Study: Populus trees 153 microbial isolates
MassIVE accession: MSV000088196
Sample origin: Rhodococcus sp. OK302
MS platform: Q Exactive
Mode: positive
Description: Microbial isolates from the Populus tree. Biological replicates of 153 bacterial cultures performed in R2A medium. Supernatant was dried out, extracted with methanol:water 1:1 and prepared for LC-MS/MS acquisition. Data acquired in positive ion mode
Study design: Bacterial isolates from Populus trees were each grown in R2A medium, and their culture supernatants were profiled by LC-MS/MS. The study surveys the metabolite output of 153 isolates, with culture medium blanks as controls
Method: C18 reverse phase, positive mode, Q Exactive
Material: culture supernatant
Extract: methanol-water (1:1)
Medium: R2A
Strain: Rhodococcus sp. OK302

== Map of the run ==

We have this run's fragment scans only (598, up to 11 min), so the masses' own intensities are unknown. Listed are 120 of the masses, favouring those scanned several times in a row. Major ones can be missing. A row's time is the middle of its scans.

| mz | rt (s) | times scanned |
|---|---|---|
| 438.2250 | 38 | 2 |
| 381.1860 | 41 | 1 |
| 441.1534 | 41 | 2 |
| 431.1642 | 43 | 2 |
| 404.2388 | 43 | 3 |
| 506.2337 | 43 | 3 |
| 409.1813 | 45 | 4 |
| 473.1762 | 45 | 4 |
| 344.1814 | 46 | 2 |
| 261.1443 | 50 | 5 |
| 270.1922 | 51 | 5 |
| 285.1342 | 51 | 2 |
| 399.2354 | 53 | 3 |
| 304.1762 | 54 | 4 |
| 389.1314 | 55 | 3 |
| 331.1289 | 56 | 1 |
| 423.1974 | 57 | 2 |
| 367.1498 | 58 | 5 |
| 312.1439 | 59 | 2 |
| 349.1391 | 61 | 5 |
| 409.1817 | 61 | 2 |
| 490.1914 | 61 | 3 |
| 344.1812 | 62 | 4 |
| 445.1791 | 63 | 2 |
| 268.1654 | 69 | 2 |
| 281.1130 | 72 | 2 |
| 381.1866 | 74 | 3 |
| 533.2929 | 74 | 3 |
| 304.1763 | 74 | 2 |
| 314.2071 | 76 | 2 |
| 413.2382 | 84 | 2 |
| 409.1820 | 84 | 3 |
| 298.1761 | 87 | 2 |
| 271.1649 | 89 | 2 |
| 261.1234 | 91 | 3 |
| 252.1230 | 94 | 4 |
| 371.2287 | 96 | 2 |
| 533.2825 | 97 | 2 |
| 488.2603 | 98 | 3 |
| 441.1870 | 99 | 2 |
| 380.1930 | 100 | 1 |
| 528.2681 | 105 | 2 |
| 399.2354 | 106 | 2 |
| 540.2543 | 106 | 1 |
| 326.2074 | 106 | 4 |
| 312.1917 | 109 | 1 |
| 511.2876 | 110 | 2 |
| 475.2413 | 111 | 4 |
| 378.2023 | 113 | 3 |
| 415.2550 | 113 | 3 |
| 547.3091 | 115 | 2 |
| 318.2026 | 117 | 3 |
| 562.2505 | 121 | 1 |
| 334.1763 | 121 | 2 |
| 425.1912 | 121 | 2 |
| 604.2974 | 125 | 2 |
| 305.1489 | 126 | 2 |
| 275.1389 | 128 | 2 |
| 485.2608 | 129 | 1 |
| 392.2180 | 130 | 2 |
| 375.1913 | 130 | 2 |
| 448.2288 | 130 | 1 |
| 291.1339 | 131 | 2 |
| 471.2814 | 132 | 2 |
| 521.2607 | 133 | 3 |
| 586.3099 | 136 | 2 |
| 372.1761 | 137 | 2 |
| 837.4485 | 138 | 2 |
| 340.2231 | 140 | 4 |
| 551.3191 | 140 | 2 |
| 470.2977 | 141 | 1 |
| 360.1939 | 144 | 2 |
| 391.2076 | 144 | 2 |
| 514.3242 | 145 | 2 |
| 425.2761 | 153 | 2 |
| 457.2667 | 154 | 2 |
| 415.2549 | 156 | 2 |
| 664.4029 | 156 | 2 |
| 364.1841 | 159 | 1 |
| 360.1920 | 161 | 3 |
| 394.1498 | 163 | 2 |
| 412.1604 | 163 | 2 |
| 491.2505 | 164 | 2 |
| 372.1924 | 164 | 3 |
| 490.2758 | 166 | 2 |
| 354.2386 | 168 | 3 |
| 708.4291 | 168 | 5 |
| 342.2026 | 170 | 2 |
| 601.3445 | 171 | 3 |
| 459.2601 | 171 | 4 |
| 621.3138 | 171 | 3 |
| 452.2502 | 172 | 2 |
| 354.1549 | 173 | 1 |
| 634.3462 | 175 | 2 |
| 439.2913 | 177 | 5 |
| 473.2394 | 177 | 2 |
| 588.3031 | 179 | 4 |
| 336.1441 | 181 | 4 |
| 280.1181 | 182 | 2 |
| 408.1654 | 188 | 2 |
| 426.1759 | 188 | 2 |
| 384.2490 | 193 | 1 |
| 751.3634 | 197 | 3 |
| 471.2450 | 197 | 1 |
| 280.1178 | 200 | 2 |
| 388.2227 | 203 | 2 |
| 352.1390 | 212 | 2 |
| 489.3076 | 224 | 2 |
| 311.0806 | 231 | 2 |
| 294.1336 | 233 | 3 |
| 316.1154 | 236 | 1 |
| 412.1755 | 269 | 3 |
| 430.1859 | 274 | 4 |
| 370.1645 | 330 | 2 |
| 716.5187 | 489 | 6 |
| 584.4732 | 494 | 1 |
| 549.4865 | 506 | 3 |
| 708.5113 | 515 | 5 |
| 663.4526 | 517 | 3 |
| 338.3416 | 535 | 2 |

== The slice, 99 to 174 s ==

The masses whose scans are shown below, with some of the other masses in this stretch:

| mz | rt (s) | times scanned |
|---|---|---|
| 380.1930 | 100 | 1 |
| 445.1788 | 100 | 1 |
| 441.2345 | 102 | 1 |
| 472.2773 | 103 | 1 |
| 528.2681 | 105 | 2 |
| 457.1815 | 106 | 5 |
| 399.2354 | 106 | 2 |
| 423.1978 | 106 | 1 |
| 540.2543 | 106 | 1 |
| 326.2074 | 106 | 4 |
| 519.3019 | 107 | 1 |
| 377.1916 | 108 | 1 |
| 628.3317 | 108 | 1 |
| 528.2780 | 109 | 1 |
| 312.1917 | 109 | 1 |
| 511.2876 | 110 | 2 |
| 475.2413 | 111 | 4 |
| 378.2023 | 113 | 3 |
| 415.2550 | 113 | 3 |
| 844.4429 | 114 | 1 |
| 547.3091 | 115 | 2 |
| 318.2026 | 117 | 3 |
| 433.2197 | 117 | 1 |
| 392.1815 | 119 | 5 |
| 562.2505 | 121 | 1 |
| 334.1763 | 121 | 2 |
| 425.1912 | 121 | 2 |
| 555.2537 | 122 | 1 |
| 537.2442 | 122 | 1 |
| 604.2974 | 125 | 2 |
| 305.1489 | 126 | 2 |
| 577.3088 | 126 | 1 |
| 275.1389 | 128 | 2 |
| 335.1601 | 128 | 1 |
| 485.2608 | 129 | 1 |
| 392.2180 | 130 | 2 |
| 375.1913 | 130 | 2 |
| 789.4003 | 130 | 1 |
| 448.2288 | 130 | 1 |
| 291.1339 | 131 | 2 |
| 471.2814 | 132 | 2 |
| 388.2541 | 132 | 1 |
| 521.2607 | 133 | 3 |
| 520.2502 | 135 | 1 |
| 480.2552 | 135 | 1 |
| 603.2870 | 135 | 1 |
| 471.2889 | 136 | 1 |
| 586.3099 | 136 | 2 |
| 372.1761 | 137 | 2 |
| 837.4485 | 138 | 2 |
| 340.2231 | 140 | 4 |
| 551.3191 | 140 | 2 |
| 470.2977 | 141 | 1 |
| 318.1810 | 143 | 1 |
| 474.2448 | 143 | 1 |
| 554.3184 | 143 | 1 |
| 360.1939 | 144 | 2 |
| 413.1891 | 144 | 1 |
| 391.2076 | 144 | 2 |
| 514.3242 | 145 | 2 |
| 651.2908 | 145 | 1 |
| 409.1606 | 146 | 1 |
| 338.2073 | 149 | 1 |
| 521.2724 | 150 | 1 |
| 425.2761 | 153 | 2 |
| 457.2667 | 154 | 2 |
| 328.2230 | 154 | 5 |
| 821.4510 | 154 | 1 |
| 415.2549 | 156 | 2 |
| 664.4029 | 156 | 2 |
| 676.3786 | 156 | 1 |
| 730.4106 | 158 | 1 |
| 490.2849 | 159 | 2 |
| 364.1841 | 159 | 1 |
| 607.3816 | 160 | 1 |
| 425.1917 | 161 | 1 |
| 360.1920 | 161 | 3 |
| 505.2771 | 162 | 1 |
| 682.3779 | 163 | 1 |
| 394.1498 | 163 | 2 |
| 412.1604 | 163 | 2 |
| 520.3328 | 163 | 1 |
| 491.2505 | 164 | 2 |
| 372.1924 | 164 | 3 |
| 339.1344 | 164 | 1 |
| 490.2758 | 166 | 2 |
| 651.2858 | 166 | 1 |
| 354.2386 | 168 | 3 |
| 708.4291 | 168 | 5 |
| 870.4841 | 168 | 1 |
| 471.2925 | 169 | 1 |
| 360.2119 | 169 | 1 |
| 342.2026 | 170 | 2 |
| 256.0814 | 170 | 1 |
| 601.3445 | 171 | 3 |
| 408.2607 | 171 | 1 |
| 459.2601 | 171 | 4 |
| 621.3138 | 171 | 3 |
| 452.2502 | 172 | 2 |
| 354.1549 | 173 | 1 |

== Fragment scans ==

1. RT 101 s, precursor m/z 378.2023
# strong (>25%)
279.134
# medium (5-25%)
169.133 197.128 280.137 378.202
Tentatively Val-Pro-Tyr, CC(C)C(N)C(=O)N1CCCC1C(=O)NC(Cc1ccc(O)cc1)C(=O)O or a related isomer (C19H27N3O5, [M+H]+).
Peaks: 378.202: C19H28N3O5+ precursor | 279.134: C14H19N2O4+ loss of C5H9NO | 197.128: C10H17N2O2+ loss of C9H11NO3 | 169.133: C9H17N2O+

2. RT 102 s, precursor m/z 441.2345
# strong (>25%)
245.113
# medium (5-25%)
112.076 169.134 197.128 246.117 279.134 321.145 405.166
Ion C20H33N4O7+, likely [M+H]+ of C20H32N4O7; structure open. Class: Polypeptides.
Peaks: 321.145: C16H21N2O5+ loss of C4H12N2O2 | 279.134: C14H19N2O4+ loss of C6H14N2O3 | 245.113: C10H17N2O5+ loss of C10H16N2O2 | 197.128: C10H17N2O2+ | 169.134: C9H17N2O+ | 112.076: C6H10NO+
Candidates for C20H32N4O7 [M+H]+, with the chance of each: CC(C)C(NC(=O)C1CCCN1)C(=O)N1CCCC1C(=O)NC(CCC(=O)O)C(=O)O (in silico), p=12% | other, p=88%

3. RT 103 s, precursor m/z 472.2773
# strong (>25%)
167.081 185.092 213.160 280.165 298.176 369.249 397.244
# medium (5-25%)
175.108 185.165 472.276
Ion C21H38N5O7+, likely [M+H]+ of C21H37N5O7; structure open.
Peaks: 472.276: C21H38N5O7+ precursor | 397.244: C19H33N4O5+ loss of C2H5NO2 | 369.249: C18H33N4O4+ loss of C3H5NO3 | 298.176: C14H24N3O4+ loss of C7H14N2O3 | 280.165: C14H22N3O3+ loss of C7H16N2O4 | 213.160: C11H21N2O2+ | 185.165: C10H21N2O+ | 185.092: C8H13N2O3+ | 175.108: C7H15N2O3+ | 167.081: C8H11N2O2+

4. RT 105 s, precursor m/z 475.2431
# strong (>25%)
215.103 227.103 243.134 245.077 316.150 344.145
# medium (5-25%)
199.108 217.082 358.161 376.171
No confident match or formula.

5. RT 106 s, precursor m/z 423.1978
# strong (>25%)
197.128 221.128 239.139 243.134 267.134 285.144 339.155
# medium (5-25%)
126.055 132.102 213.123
Precursor loses C6H12O6 to 243.134. By mass alone: 132.102 C6H14NO2+, 126.055 C6H8NO2+.

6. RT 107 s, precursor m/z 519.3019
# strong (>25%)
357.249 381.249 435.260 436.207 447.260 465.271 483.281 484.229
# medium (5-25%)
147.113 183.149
Ion C23H43N4O9+, likely [M+H]+ of C23H42N4O9; structure open.
Peaks: 483.281: C23H39N4O7+ loss of 2 H2O | 465.271: C23H37N4O6+ loss of 3 H2O | 357.249: C17H33N4O4+ loss of C6H10O5 | 183.149: C10H19N2O+ | 147.113: C6H15N2O2+

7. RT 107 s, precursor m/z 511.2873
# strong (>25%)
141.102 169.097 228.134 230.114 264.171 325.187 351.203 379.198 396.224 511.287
Ion C23H39N6O7+, likely [M+H]+ of C23H38N6O7; structure open.
Peaks: 511.287: C23H39N6O7+ precursor | 396.224: C18H30N5O5+ loss of C5H9NO2 | 379.198: C18H27N4O5+ loss of C5H12N2O2 | 351.203: C17H27N4O4+ loss of C6H12N2O3 | 325.187: C15H25N4O4+ loss of C8H14N2O3 | 264.171: C14H22N3O2+ | 230.114: C9H16N3O4+ | 228.134: C10H18N3O3+ | 169.097: C8H13N2O2+ | 141.102: C7H13N2O+

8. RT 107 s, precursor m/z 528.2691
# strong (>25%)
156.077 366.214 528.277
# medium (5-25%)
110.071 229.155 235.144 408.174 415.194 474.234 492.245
Ion C23H38N5O9+, likely [M+H]+ of C23H37N5O9; structure open.
Peaks: 492.245: C23H34N5O7+ loss of 2 H2O | 474.234: C23H32N5O6+ loss of 3 H2O | 408.174: C14H26N5O9+ loss of C9H12 | 366.214: C17H28N5O4+ loss of C6H10O5 | 235.144: C13H19N2O2+ | 229.155: C11H21N2O3+ | 156.077: C6H10N3O2+ | 110.071: C5H8N3+

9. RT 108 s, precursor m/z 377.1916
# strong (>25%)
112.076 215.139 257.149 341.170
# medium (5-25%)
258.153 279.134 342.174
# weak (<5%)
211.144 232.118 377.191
Ion C16H29N2O8+, likely [M+H]+ of C16H28N2O8; structure open.
Peaks: 377.191: C16H29N2O8+ precursor | 341.170: C16H25N2O6+ loss of 2 H2O | 279.134: C14H19N2O4+ | 257.149: C12H21N2O4+ loss of C4H8O4 | 232.118: C10H18NO5+ loss of C6H11NO3 | 215.139: C10H19N2O3+ loss of C6H10O5 | 211.144: C11H19N2O2+ loss of C5H10O6 | 112.076: C6H10NO+

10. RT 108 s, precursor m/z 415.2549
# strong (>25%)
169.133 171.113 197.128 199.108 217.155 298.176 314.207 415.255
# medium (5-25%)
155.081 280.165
Ion C19H35N4O6+, likely [M+H]+ of C19H34N4O6; structure open.
Peaks: 415.255: C19H35N4O6+ precursor | 314.207: C15H28N3O4+ loss of C4H7NO2 | 298.176: C14H24N3O4+ loss of C5H11NO2 | 280.165: C14H22N3O3+ loss of C5H13NO3 | 217.155: C10H21N2O3+ loss of C9H14N2O3 | 199.108: C9H15N2O3+ | 197.128: C10H17N2O2+ | 171.113: C8H15N2O2+ | 169.133: C9H17N2O+ | 155.081: C7H11N2O2+
Candidates for C19H34N4O6 [M+H]+, with the chance of each: CC(C)C(NC(=O)C(NC(=O)C1CCCN1C(=O)C(N)C(C)O)C(C)C)C(=O)O (in silico), p=18% | other, p=82%

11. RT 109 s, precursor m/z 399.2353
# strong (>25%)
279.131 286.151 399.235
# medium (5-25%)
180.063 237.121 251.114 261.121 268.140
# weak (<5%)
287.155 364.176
Ion C17H31N6O5+, likely [M+H]+ of C17H30N6O5; structure open.
Peaks: 399.235: C17H31N6O5+ precursor | 286.151: C11H20N5O4+ loss of C6H11NO | 268.140: C11H18N5O3+ loss of C6H13NO2 | 251.114: C11H15N4O3+ loss of C6H16N2O2

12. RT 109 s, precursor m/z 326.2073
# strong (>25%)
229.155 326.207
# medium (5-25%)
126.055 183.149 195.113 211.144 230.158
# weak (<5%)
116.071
Composition C16H28N3O4+; not identified further. Possibly formed in the source.
Peaks: 326.207: C16H28N3O4+ precursor | 229.155: C11H21N2O3+ loss of C5H7NO | 211.144: C11H19N2O2+ loss of C5H9NO2 | 195.113: C10H15N2O2+ loss of C6H13NO2 | 183.149: C10H19N2O+ loss of C6H9NO3 | 126.055: C6H8NO2+

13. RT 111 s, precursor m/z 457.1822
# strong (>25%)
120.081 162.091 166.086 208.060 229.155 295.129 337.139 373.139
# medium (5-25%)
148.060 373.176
Tentative composition C20H29N2O10+.
Peaks: 373.139: C19H21N2O6+ | 337.139: C16H21N2O6+ loss of C4H8O4 | 295.129: C14H19N2O5+ loss of C6H10O5 | 229.155: C11H21N2O3+ | 208.060: C10H10NO4+ | 166.086: C9H12NO2+ | 162.091: C10H12NO+ | 148.060: C5H10NO4+ | 120.081: C8H10N+

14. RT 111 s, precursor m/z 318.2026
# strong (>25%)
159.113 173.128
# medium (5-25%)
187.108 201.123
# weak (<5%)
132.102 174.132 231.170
Ion C14H28N3O5+, likely [M+H]+ of C14H27N3O5; structure open.
Peaks: 231.170: C11H23N2O3+ loss of C3H5NO2 | 201.123: C9H17N2O3+ loss of C5H11NO2 | 187.108: C8H15N2O3+ loss of C6H13NO2 | 173.128: C8H17N2O2+ loss of C6H11NO3 | 159.113: C7H15N2O2+ loss of C7H13NO3
Candidates for C14H27N3O5 [M+H]+, with the chance of each: Ser-Val-Leu, CC(C)CC(NC(=O)C(NC(=O)C(N)CO)C(C)C)C(=O)O, p=25% | Ser-Val-Ile, CCC(C)C(NC(=O)C(NC(=O)C(N)CO)C(C)C)C(=O)O, p=12% | other, p=63%

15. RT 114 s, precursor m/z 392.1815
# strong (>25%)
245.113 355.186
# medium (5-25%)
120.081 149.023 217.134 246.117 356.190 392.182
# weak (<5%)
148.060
Ion C19H26N3O6+, likely [M+H]+ of C19H25N3O6; structure open. This scan alone may not settle the call.
Peaks: 392.182: C19H26N3O6+ precursor | 245.113: C10H17N2O5+ loss of C9H9NO | 217.134: C13H17N2O+ loss of C6H9NO5 | 149.023: C8H5O3+ | 120.081: C8H10N+

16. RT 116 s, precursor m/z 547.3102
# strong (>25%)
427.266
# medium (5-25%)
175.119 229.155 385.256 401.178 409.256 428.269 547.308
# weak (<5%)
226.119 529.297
Precursor loses C6H10O5 to 385.256.

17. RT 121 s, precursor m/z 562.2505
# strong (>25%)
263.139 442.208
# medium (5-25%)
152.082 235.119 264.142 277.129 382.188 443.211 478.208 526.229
Ion C26H36N5O9+, likely [M+H]+ of C26H35N5O9; structure open. Class: Carboxylic acids and derivatives.
Peaks: 526.229: C26H32N5O7+ loss of 2 H2O | 382.188: C20H24N5O3+ loss of C6H12O6 | 263.139: C14H19N2O3+ | 235.119: C11H15N4O2+ | 152.082: C7H10N3O+

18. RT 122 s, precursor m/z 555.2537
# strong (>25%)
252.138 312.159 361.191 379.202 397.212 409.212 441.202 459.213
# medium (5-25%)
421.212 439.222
Tentative formulas, best first: C26H39N2O11+, score 0.08.

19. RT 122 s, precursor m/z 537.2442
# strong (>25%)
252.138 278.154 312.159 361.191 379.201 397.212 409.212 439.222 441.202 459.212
Tentative formulas, best first: C26H37N2O10+, score 0.74. Top candidate: [M+H]+ of C26H36N2O10. Under C26H37N2O10+: assigned product ions: 459.212 C24H31N2O7+, 441.202 C24H29N2O6+, 439.222 C25H31N2O5+, 409.212 C24H29N2O4+, 397.212 C23H29N2O4+, 379.201 C23H27N2O3+, 361.191 C23H25N2O2+, 312.159 C19H22NO3+, 278.154 C19H20NO+, 252.138 C17H18NO+.

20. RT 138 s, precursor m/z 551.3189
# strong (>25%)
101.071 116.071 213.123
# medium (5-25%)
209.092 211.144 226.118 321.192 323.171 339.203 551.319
Ion C26H43N6O7+, likely [M+H]+ of C26H42N6O7; structure open.
Peaks: 551.319: C26H43N6O7+ precursor | 339.203: C16H27N4O4+ | 323.171: C15H23N4O4+ | 226.118: C10H16N3O3+ | 213.123: C10H17N2O3+ | 211.144: C11H19N2O2+ | 209.092: C10H13N2O3+ | 116.071: C5H10NO2+ | 101.071: C4H9N2O+

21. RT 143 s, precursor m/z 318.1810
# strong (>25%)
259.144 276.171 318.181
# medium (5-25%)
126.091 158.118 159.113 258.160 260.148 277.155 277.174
Ion C17H24N3O3+, likely [M+H]+ of C17H23N3O3; structure open.
Peaks: 318.181: C17H24N3O3+ precursor | 277.155: C15H21N2O3+ loss of C2H3N | 276.171: C15H22N3O2+ loss of C2H2O | 259.144: C15H19N2O2+ loss of C2H5NO | 258.160: C15H20N3O+ loss of C2H4O2 | 159.113: C7H15N2O2+ loss of C10H9NO | 158.118: C8H16NO2+ loss of C9H8N2O | 126.091: C7H12NO+ loss of C10H12N2O2
Candidates for C17H23N3O3 [M+H]+, with the chance of each: CC(=O)NCCCCC1NC(=O)C(Cc2ccccc2)NC1=O (in silico), p=17% | other, p=83%

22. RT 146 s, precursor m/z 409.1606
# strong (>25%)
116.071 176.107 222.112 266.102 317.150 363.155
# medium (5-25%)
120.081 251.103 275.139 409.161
Ion C19H25N2O8+, likely [M+H]+ of C19H24N2O8; structure open.
Peaks: 409.161: C19H25N2O8+ precursor | 363.155: C18H23N2O6+ loss of CH2O2 | 317.150: C17H21N2O4+ loss of C2H4O4 | 275.139: C15H19N2O3+ loss of C4H6O5 | 266.102: C13H16NO5+ loss of C6H9NO3 | 251.103: C12H15N2O4+ loss of C7H10O4 | 222.112: C12H16NO3+ loss of C7H9NO5 | 176.107: C11H14NO+ | 120.081: C8H10N+ | 116.071: C5H10NO2+

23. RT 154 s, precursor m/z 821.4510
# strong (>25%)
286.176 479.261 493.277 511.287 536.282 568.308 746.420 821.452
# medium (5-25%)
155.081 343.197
Precursor loses C2H5NO2 to 746.420. By mass alone: 155.081 C7H11N2O2+.

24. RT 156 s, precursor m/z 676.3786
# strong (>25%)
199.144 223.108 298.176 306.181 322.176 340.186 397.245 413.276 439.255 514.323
Unknown.

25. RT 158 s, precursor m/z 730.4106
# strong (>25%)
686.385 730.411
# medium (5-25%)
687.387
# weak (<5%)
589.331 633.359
Likely CC(C)C(NC(=O)C(NC(=O)C1CCCN1C(=O)C(N)C(C)O)C(C)C)C(=O)NC(C(=O)N1CCCC1C(=O)N1CCCC1C(=O)O)C(C)C or a close isomer (C34H57N7O9, [M+Na]+). Class: Polypeptides. Another ion of the same compound would help confirm this.
Peaks: 730.411: C34H57N7NaO9+ precursor | 686.385: C32H53N7NaO8+ loss of C2H4O | 589.331: C27H46N6NaO7+ loss of C7H11NO2

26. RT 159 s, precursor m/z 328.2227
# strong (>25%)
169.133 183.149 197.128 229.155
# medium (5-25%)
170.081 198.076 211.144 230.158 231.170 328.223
Ion C16H30N3O4+, likely [M+H]+ of C16H29N3O4; structure open. Class: Carboxylic acids and derivatives.
Peaks: 328.223: C16H30N3O4+ precursor | 231.170: C11H23N2O3+ loss of C5H7NO | 229.155: C11H21N2O3+ loss of C5H9NO | 211.144: C11H19N2O2+ loss of C5H11NO2 | 198.076: C9H12NO4+ loss of C7H18N2 | 197.128: C10H17N2O2+ loss of C6H13NO2 | 183.149: C10H19N2O+ loss of C6H11NO3 | 170.081: C8H12NO3+ loss of C8H18N2O | 169.133: C9H17N2O+ loss of C7H13NO3
Candidates for C16H29N3O4 [M+H]+, with the chance of each: Diprotin B, CC(C)CC(NC(=O)C1CCCN1C(=O)C(N)C(C)C)C(=O)O, p=19% | CCC(C)C(NC(=O)C1CCCN1C(=O)C(N)C(C)C)C(=O)O, p=9% | other, p=72%

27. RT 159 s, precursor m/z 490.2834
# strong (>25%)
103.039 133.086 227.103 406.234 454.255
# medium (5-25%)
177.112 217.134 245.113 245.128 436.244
By mass alone: 133.086 C6H13O3+, 103.039 C4H7O3+.

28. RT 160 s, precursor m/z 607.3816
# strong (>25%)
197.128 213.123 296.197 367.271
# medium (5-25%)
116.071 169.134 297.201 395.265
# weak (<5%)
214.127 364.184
Tentatively CC(C)C(NC(=O)C1CCCN1)C(=O)NC(C(=O)NC(C(=O)N1CCCC1C(=O)N1CCCC1C(=O)O)C(C)C)C(C)C or a related isomer (C30H50N6O7, [M+H]+).
Peaks: 395.265: C20H35N4O4+ | 364.184: C13H26N5O7+ | 296.197: C15H26N3O3+ | 213.123: C10H17N2O3+ | 197.128: C10H17N2O2+ | 169.134: C9H17N2O+ | 116.071: C5H10NO2+

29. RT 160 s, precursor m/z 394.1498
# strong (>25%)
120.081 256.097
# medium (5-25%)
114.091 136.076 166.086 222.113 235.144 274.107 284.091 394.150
Tentative composition C19H24NO8+.
Peaks: 394.150: C19H24NO8+ precursor | 284.091: C16H14NO4+ | 274.107: C15H16NO4+ loss of C4H8O4 | 256.097: C15H14NO3+ loss of C4H10O5 | 222.113: C12H16NO3+ loss of C7H8O5 | 166.086: C9H12NO2+ | 136.076: C8H10NO+ | 120.081: C8H10N+ | 114.091: C6H12NO+

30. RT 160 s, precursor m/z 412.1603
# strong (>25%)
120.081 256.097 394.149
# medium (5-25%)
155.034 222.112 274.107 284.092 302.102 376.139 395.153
Ion C19H26NO9+, likely [M+H]+ of C19H25NO9; structure open.
Peaks: 394.149: C19H24NO8+ loss of H2O | 376.139: C19H22NO7+ loss of 2 H2O | 302.102: C16H16NO5+ | 284.092: C16H14NO4+ | 274.107: C15H16NO4+ loss of C4H10O5 | 222.112: C12H16NO3+ loss of C7H10O6 | 155.034: C7H7O4+ | 120.081: C8H10N+

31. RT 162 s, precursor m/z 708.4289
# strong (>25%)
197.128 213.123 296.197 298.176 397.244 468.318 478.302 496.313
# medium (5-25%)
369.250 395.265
Likely CC(C)C(NC(=O)C(NC(=O)C1CCCN1C(=O)C(N)C(C)O)C(C)C)C(=O)NC(C(=O)N1CCCC1C(=O)N1CCCC1C(=O)O)C(C)C or a close isomer (C34H57N7O9, [M+H]+). Class: Polypeptides.
Peaks: 496.313: C24H42N5O6+ | 298.176: C14H24N3O4+ | 296.197: C15H26N3O3+ | 213.123: C10H17N2O3+ | 197.128: C10H17N2O2+

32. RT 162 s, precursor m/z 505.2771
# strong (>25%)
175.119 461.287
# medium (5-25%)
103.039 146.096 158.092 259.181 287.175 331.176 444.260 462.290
Ion C24H37N6O6+, likely [M+H]+ of C24H36N6O6; structure open.
Peaks: 461.287: C23H37N6O4+ loss of CO2 | 444.260: C23H34N5O4+ loss of CH3NO2 | 331.176: C17H23N4O3+ loss of C7H14N2O3 | 287.175: C17H23N2O2+ | 259.181: C16H23N2O+ | 175.119: C6H15N4O2+ | 158.092: C6H12N3O2+ | 146.096: C10H12N+ | 103.039: C4H7O3+

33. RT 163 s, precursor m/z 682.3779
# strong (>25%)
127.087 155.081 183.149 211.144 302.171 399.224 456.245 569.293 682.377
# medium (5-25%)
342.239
By mass alone: 155.081 C7H11N2O2+, 127.087 C6H11N2O+. Tentative formulas, best first: C30H56N3O14+, score 0.09.

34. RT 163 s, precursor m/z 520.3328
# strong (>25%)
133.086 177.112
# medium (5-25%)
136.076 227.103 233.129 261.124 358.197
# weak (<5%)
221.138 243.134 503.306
Likely undecaethylene glycol, OCCOCCOCCOCCOCCOCCOCCOCCOCCOCCOCCO or a close isomer (C22H46O12, [M+NH4]+). Class: Organooxygen compounds.
Peaks: 503.306: C22H47O12+ loss of NH3 | 221.138: C10H21O5+ | 177.112: C8H17O4+ | 133.086: C6H13O3+
Candidates for C22H46O12 [M+NH4]+, with the chance of each: undecaethylene glycol, OCCOCCOCCOCCOCCOCCOCCOCCOCCOCCOCCO, p=39% | other, p=61%

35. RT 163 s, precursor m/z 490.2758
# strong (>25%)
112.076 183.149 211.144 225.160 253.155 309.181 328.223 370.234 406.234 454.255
Tentative composition C22H40N3O9+. This scan alone may not settle the call.
Peaks: 454.255: C22H36N3O7+ loss of 2 H2O | 406.234: C21H32N3O5+ | 370.234: C18H32N3O5+ loss of C4H8O4 | 328.223: C16H30N3O4+ loss of C6H10O5 | 309.181: C16H25N2O4+ loss of C6H15NO5 | 253.155: C13H21N2O3+ | 225.160: C12H21N2O2+ | 211.144: C11H19N2O2+ | 183.149: C10H19N2O+ | 112.076: C6H10NO+

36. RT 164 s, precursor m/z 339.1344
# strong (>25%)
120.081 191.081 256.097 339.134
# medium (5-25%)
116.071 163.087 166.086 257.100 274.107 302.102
Ion C19H19N2O4+, likely [M+H]+ of C19H18N2O4; structure open. This scan alone may not settle the call.
Peaks: 339.134: C19H19N2O4+ precursor | 274.107: C15H16NO4+ loss of C4H3N | 256.097: C15H14NO3+ loss of C4H5NO | 191.081: C10H11N2O2+ loss of C9H8O2 | 166.086: C9H12NO2+ loss of C10H7NO2 | 163.087: C9H11N2O+ loss of C10H8O3 | 120.081: C8H10N+ | 116.071: C5H10NO2+

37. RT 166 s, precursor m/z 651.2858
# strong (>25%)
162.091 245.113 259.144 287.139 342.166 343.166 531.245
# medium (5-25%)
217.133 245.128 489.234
Tentative composition C30H43N4O12+.
Peaks: 489.234: C24H33N4O7+ loss of C6H10O5 | 342.166: C15H24N3O6+ | 287.139: C16H19N2O3+ | 259.144: C15H19N2O2+ | 245.128: C14H17N2O2+ | 245.113: C10H17N2O5+ | 217.133: C13H17N2O+ | 162.091: C10H12NO+

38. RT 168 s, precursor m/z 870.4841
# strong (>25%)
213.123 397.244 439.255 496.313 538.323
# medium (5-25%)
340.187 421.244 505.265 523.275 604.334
No annotation.

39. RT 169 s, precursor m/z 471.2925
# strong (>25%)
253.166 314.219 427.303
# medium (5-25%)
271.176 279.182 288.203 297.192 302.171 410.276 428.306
Precursor loses CO2 to 427.303.

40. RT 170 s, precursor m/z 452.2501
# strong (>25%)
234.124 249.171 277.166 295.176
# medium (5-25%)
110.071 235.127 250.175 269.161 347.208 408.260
Tentative composition C21H34N5O6+.
Peaks: 408.260: C20H34N5O4+ loss of CO2 | 347.208: C18H27N4O3+ loss of C3H7NO3 | 295.176: C14H23N4O3+ loss of C7H11NO3 | 269.161: C12H21N4O3+ loss of C9H13NO3 | 249.171: C13H21N4O+ | 234.124: C12H16N3O2+ | 110.071: C5H8N3+

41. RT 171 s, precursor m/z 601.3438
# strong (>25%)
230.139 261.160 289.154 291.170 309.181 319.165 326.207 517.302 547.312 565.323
Ion C28H49N4O10+, likely [M+H]+ of C28H48N4O10; structure open.
Peaks: 565.323: C28H45N4O8+ loss of 2 H2O | 547.312: C28H43N4O7+ loss of 3 H2O | 326.207: C16H28N3O4+ | 319.165: C17H23N2O4+ | 309.181: C16H25N2O4+ | 291.170: C16H23N2O3+ | 289.154: C16H21N2O3+ | 261.160: C15H21N2O2+ | 230.139: C11H20NO4+

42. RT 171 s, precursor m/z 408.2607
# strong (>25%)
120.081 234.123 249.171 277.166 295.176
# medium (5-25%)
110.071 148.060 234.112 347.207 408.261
Ion C20H34N5O4+, likely [M+H]+ of C20H33N5O4; structure open.
Peaks: 408.261: C20H34N5O4+ precursor | 347.207: C18H27N4O3+ loss of C2H7NO | 295.176: C14H23N4O3+ loss of C6H11NO | 277.166: C14H21N4O2+ loss of C6H13NO2 | 249.171: C13H21N4O+ loss of C7H13NO3 | 234.123: C12H16N3O2+ loss of C8H18N2O2 | 234.112: C13H16NO3+ loss of C7H18N4O | 148.060: C5H10NO4+ | 120.081: C8H10N+ | 110.071: C5H8N3+

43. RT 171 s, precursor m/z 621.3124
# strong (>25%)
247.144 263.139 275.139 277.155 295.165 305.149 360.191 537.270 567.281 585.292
Precursor loses 2 H2O to 585.292, 3 H2O to 567.281.

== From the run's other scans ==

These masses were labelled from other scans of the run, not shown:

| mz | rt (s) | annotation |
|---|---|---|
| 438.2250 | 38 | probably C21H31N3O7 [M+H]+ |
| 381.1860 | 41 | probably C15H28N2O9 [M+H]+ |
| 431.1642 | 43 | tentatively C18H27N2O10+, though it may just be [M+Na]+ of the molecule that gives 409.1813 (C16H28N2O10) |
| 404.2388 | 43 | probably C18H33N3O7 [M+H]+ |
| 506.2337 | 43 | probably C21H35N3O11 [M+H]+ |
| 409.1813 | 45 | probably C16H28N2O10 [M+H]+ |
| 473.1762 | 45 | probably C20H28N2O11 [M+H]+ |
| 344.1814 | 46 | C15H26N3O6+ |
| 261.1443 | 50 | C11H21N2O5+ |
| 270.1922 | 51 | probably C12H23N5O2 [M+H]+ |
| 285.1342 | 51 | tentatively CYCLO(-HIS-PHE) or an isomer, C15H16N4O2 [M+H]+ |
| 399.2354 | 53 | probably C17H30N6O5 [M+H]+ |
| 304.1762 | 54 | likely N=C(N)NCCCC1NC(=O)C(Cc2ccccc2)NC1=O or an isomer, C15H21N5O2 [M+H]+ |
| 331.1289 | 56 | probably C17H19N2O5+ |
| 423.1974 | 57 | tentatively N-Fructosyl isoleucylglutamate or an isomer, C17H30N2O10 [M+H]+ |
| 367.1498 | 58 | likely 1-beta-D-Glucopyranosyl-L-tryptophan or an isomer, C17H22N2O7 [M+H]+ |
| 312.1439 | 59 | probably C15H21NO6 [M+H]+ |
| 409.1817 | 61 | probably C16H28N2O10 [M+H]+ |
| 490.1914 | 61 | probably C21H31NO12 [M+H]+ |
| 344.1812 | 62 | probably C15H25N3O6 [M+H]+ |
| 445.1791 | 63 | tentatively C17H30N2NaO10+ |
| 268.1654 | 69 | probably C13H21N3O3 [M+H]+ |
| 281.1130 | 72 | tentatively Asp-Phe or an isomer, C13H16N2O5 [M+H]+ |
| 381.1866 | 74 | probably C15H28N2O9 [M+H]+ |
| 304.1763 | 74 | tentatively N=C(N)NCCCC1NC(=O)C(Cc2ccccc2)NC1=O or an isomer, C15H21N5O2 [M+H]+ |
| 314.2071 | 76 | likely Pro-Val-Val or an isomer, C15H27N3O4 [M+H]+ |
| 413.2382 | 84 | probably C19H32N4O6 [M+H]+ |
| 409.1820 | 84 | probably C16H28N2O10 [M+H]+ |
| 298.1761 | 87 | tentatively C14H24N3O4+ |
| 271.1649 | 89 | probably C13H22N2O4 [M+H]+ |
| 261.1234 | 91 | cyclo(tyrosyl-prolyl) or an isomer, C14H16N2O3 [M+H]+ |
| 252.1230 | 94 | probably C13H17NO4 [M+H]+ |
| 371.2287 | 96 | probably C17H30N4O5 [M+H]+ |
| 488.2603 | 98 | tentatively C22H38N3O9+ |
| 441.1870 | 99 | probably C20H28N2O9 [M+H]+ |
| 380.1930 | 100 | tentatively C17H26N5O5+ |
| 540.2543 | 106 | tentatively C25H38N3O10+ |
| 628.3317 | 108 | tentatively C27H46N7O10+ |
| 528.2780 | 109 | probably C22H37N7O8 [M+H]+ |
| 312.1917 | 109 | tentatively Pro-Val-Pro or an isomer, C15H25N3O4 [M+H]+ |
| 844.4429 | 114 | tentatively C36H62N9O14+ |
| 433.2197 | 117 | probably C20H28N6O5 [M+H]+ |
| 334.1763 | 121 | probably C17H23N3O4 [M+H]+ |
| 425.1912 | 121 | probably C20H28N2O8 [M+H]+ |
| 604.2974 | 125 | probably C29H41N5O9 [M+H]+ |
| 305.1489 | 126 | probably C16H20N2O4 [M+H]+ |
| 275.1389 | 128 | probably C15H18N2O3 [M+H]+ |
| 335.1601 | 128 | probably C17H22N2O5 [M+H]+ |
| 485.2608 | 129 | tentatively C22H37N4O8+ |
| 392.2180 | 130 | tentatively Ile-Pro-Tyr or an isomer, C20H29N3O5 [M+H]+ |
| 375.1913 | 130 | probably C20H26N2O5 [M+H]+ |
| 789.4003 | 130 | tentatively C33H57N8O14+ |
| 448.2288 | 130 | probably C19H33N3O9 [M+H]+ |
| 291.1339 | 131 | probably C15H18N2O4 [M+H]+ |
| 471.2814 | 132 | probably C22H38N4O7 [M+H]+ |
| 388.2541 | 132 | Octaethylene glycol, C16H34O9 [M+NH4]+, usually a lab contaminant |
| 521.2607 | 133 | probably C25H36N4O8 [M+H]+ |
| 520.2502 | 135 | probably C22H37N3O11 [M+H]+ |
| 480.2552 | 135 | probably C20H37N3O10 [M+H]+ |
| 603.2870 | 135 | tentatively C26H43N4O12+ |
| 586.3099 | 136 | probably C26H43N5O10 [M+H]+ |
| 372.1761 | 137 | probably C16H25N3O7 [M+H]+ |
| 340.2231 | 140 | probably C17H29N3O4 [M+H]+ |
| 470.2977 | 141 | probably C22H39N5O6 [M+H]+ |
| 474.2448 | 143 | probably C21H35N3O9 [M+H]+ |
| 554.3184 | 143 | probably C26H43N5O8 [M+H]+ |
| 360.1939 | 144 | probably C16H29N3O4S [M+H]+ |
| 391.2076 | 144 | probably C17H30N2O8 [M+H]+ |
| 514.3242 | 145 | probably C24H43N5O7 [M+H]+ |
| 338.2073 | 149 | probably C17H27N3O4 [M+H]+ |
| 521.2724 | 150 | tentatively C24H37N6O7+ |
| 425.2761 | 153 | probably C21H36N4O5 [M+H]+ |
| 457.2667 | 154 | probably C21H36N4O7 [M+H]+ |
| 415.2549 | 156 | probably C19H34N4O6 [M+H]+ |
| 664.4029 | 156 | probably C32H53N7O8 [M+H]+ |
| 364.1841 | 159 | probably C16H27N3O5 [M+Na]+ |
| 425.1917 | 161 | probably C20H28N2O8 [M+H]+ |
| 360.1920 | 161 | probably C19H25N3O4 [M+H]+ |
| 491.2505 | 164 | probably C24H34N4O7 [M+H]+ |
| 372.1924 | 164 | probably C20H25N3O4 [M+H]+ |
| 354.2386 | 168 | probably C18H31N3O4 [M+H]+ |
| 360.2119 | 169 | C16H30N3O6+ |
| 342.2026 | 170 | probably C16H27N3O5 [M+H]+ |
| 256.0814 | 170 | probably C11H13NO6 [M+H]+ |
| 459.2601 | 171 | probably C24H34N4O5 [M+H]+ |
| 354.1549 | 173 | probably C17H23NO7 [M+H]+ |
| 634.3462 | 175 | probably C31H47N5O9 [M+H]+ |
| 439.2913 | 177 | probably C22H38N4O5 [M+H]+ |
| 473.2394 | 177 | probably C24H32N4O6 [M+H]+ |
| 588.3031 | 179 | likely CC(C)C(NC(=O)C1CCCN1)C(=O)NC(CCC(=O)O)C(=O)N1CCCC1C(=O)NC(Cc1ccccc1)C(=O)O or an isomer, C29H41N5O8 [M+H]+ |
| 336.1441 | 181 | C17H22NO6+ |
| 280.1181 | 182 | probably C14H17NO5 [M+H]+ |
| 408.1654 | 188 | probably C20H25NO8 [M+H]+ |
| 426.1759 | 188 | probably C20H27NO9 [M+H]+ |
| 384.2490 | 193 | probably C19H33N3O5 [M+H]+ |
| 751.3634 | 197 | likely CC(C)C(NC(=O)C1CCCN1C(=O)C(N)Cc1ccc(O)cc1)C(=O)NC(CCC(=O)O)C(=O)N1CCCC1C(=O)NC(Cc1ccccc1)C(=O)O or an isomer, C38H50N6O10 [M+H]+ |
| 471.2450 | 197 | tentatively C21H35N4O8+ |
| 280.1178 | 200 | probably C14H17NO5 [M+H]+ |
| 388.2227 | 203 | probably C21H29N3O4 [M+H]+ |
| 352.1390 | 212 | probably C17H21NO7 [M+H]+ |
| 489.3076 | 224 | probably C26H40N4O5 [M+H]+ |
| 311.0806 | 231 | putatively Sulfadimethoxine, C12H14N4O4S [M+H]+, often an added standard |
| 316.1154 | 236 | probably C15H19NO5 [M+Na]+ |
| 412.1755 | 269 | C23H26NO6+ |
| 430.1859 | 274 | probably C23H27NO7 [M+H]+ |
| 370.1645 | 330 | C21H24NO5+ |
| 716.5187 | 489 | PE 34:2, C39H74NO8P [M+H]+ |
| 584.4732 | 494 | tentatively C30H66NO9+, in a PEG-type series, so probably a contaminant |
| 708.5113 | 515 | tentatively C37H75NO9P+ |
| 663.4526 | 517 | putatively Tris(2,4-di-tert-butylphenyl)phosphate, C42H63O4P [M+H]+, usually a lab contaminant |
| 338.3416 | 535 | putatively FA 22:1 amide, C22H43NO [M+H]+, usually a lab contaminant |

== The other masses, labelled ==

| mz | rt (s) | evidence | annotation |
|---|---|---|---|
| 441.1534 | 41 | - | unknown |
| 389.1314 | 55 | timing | probably [M+Na]+ of the molecule that gives 367.1498 (likely 1-beta-D-Glucopyranosyl-L-tryptophan or an isomer) |
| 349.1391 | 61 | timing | probably [M+H-H2O]+ of the molecule that gives 367.1498 (likely 1-beta-D-Glucopyranosyl-L-tryptophan or an isomer) |
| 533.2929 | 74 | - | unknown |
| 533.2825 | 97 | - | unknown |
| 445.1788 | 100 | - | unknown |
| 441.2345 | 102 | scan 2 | probably C20H32N4O7 [M+H]+ |
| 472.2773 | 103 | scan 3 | probably C21H37N5O7 [M+H]+ |
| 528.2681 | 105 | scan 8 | probably C23H37N5O9 [M+H]+ |
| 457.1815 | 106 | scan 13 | tentatively C20H29N2O10+ |
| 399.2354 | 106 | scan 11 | probably C17H30N6O5 [M+H]+ |
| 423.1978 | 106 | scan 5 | unknown |
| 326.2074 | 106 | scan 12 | C16H28N3O4+ |
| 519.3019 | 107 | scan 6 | probably C23H42N4O9 [M+H]+ |
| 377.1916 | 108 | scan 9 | probably C16H28N2O8 [M+H]+ |
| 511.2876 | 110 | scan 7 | probably C23H38N6O7 [M+H]+ |
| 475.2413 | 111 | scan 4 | unknown |
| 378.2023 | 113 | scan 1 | tentatively Val-Pro-Tyr or an isomer, C19H27N3O5 [M+H]+ |
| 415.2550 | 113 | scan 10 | probably C19H34N4O6 [M+H]+ |
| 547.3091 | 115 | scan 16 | unknown |
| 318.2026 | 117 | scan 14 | probably C14H27N3O5 [M+H]+ |
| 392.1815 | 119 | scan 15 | probably C19H25N3O6 [M+H]+ |
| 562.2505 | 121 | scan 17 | probably C26H35N5O9 [M+H]+ |
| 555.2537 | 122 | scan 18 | unknown |
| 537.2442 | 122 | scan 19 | unknown |
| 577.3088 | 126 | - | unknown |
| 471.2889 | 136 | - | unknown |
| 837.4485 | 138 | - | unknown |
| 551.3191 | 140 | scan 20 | probably C26H42N6O7 [M+H]+ |
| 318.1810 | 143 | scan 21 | probably C17H23N3O3 [M+H]+ |
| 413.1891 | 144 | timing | probably [M+Na]+ of the molecule that gives 391.2076 (C17H30N2O8) |
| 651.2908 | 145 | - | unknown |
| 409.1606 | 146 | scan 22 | probably C19H24N2O8 [M+H]+ |
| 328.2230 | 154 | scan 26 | probably C16H29N3O4 [M+H]+ |
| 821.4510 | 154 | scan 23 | unknown |
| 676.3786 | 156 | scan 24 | unknown |
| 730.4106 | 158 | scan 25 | likely CC(C)C(NC(=O)C(NC(=O)C1CCCN1C(=O)C(N)C(C)O)C(C)C)C(=O)NC(C(=O)N1CCCC1C(=O)N1CCCC1C(=O)O)C(C)C or an isomer, C34H57N7O9 [M+Na]+ |
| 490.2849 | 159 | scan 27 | unknown |
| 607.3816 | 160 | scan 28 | tentatively CC(C)C(NC(=O)C1CCCN1)C(=O)NC(C(=O)NC(C(=O)N1CCCC1C(=O)N1CCCC1C(=O)O)C(C)C)C(C)C or an isomer, C30H50N6O7 [M+H]+ |
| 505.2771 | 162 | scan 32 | probably C24H36N6O6 [M+H]+ |
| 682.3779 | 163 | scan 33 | unknown |
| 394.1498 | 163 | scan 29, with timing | probably [M+H-H2O]+ of the molecule that gives 412.1604 (C19H25NO9) |
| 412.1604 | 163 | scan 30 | probably C19H25NO9 [M+H]+ |
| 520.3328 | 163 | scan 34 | likely undecaethylene glycol or an isomer, C22H46O12 [M+NH4]+, usually a lab contaminant |
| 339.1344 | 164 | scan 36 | probably C19H18N2O4 [M+H]+ |
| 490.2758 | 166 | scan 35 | tentatively C22H40N3O9+ |
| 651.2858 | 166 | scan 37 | tentatively C30H43N4O12+ |
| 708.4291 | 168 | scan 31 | likely CC(C)C(NC(=O)C(NC(=O)C1CCCN1C(=O)C(N)C(C)O)C(C)C)C(=O)NC(C(=O)N1CCCC1C(=O)N1CCCC1C(=O)O)C(C)C or an isomer, C34H57N7O9 [M+H]+ |
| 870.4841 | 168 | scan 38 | unknown |
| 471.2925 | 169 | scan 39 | unknown |
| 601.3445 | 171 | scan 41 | probably C28H48N4O10 [M+H]+ |
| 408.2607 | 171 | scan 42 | probably C20H33N5O4 [M+H]+ |
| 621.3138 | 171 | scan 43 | unknown |
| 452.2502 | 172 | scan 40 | tentatively C21H34N5O6+ |
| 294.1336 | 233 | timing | probably [M+H]+ of the molecule that gives 316.1154 (C15H19NO5) |
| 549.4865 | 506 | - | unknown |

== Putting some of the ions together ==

- At 58 s, 3 masses probably come from one molecule, likely 1-beta-D-Glucopyranosyl-L-tryptophan or an isomer (C17H22N2O7): 367.1498 [M+H]+, 389.1314 [M+Na]+ and 349.1391 [M+H-H2O]+.
- At 144 s, 2 masses probably come from one molecule, C17H30N2O8: 391.2076 [M+H]+ and 413.1891 [M+Na]+.
- At 163 s, 2 masses probably come from one molecule, C19H25NO9: 412.1604 [M+H]+ and 394.1498 [M+H-H2O]+.
- At 236 s, 2 masses probably come from one molecule, C15H19NO5: 316.1154 [M+Na]+ and 294.1336 [M+H]+.